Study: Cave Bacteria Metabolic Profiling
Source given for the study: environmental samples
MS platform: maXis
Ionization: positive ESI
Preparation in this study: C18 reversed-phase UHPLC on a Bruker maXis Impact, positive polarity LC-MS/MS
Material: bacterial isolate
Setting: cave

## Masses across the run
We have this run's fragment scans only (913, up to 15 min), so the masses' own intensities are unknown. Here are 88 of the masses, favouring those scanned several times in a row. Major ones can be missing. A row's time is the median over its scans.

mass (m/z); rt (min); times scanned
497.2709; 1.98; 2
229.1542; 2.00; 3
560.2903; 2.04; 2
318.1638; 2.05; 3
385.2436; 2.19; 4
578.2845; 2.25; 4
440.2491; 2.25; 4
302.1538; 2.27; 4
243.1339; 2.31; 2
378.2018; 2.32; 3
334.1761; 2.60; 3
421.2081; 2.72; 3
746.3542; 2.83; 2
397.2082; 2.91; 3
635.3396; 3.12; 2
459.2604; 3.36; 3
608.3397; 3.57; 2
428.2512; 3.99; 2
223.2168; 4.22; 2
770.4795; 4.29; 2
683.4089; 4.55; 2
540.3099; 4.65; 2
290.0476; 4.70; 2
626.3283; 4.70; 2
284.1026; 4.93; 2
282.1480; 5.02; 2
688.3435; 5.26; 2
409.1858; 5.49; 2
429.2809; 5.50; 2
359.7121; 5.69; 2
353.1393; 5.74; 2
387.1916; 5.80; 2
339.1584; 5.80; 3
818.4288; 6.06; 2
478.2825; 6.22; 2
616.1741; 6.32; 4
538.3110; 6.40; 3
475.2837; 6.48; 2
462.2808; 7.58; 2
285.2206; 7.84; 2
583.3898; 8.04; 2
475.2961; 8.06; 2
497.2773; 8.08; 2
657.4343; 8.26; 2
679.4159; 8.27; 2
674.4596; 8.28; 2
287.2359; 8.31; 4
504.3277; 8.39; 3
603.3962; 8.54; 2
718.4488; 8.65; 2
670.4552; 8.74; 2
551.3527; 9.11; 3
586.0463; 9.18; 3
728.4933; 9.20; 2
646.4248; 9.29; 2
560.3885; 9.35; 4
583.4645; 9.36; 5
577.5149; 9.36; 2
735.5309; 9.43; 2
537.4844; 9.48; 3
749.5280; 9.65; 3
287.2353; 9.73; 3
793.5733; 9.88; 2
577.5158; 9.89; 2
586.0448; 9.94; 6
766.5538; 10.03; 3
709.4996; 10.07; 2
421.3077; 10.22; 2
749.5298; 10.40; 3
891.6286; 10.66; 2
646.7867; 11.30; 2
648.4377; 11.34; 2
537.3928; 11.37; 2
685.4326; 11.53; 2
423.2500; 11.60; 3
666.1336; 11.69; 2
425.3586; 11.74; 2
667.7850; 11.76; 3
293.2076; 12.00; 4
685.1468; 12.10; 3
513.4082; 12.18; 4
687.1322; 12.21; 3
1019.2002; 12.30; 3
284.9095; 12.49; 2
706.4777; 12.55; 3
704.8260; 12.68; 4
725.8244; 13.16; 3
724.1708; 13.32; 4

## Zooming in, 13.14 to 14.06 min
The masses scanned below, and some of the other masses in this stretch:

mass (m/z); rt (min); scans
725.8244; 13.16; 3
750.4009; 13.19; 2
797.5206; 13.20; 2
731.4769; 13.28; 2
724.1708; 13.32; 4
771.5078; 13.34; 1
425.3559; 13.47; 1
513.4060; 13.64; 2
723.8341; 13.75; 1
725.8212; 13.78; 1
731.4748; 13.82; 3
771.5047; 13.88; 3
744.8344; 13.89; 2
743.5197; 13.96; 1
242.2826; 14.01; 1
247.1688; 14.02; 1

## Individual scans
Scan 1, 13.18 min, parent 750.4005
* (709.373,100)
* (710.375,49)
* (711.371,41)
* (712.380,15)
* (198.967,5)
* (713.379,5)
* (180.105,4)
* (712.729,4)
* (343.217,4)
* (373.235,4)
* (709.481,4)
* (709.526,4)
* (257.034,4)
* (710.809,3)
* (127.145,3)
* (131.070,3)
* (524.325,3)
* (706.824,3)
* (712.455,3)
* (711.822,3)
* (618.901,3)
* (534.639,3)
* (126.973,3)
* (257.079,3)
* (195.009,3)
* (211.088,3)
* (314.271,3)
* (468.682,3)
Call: Candidate ion formulas, none certain: C46H56NO8+, score 0.24. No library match.

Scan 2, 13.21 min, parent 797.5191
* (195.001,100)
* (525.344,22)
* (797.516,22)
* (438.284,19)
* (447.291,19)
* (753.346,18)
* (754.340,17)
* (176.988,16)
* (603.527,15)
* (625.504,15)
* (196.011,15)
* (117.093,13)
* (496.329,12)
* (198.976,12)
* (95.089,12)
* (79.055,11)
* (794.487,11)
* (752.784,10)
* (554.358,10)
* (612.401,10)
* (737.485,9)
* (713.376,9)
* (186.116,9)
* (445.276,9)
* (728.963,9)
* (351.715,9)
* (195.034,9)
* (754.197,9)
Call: Small ions: 117.093 C6H13O2+, 79.055 C6H7+. No confident formula. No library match.

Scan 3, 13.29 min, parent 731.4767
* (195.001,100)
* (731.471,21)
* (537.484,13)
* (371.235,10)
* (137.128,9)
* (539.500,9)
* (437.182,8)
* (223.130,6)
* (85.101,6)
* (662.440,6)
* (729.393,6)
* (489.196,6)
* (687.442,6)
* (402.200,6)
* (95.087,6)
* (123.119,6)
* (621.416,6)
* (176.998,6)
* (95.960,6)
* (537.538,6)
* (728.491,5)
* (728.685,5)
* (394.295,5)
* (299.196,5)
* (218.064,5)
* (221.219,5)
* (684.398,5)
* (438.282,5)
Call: Small ions: 123.119 C9H15+, 95.087 C7H11+, 85.101 C6H13+. No confident formula. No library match.

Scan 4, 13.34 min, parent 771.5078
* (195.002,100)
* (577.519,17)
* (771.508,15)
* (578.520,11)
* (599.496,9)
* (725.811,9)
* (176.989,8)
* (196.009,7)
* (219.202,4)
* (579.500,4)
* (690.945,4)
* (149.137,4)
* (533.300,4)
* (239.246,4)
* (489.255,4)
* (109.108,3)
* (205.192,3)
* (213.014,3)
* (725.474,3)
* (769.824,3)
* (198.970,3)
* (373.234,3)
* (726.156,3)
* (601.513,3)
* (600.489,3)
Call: C40H77NaO10P+; most likely C40H77O10P as [M+Na]+. No structure assigned.

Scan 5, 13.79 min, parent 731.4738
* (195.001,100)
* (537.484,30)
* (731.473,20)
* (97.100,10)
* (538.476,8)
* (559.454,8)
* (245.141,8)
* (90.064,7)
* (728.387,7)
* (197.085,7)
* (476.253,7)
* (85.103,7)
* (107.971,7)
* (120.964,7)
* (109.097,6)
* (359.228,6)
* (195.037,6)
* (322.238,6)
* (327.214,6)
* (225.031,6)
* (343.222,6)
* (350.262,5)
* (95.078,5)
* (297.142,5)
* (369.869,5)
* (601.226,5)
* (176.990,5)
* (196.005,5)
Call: Small ions: 97.100 C7H13+, 85.103 C6H13+. No confident formula. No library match.

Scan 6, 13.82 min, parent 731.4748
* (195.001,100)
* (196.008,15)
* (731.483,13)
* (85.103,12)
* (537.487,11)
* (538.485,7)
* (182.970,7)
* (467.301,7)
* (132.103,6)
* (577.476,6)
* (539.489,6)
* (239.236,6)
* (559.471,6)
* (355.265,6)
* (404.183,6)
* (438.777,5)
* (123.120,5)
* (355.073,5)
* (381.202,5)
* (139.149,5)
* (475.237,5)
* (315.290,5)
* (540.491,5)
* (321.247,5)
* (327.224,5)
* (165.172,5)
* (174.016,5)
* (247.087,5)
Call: Small ions: 139.149 C10H19+, 85.103 C6H13+. No confident formula. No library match.

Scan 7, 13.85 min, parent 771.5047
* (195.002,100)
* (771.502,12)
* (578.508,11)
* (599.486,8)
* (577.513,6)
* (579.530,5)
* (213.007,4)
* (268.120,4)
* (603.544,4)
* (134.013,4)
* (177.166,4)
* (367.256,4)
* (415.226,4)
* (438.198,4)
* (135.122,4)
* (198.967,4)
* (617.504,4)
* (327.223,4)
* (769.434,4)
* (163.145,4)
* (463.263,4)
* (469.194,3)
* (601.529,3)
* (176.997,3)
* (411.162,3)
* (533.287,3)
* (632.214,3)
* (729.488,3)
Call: C40H77NaO10P+; most likely C40H77O10P as [M+Na]+. No structure assigned. A better scan would help confirm this.
Peak assignments:
195.002: C3H9NaO6P+
603.544: C36H76O4P+

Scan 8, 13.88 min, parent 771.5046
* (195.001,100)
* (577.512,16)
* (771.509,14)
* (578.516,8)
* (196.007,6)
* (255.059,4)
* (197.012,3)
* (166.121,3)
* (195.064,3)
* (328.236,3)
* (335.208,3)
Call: C40H77NaO10P+; most likely C40H77O10P as [M+Na]+. No structure assigned. A better scan would help confirm this.

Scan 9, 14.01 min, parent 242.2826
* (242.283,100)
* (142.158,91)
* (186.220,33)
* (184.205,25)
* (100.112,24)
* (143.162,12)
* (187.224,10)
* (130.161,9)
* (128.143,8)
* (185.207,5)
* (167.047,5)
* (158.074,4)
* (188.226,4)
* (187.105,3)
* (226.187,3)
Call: [M]+ of C16H36N: Tetrabutylammonium, CCCC[N+](CCCC)(CCCC)CCCC.
Structure candidates for C16H36N [M]+, most likely first:
Tetrabutylammonium, CCCC[N+](CCCC)(CCCC)CCCC (0.93)
none of these (0.07)
Peak assignments:
100.112: C6H14N+
128.143: C8H18N+
130.161: C8H20N+
142.158: C9H20N+
184.205: C12H26N+
186.220: C12H28N+
242.283: C16H36N+ precursor

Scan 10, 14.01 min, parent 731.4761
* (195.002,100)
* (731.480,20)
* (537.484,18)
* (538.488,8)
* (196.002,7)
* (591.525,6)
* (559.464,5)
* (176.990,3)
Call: C37H73NaO10P+; most likely C37H73O10P as [M+Na]+. No structure assigned.
Peak assignments:
195.002: C3H9NaO6P+
731.480: C37H73NaO10P+ precursor

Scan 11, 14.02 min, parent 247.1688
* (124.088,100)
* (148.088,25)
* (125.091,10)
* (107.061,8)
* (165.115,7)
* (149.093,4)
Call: Tentative composition C12H19N6+.
Peak assignments:
107.061: C6H7N2+
124.088: C6H10N3+
148.088: C8H10N3+
165.115: C8H13N4+

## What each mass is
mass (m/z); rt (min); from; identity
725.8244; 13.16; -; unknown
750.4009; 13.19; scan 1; unknown
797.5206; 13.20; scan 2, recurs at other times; unknown (perhaps background, or a peak's tail)
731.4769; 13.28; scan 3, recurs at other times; unknown (perhaps background, or a peak's tail)
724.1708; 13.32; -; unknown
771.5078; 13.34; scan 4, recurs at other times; probably C40H77O10P [M+Na]+ (perhaps background, or a peak's tail)
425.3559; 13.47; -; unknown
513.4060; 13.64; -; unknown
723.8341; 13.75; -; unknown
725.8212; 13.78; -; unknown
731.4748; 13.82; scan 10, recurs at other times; probably C37H73O10P [M+Na]+ (perhaps background, or a peak's tail)
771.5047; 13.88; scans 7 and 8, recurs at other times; probably C40H77O10P [M+Na]+ (perhaps background, or a peak's tail)
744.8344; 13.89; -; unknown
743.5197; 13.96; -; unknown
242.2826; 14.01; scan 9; Tetrabutylammonium, C16H36N [M]+, usually a lab contaminant
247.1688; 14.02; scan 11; tentatively C12H19N6+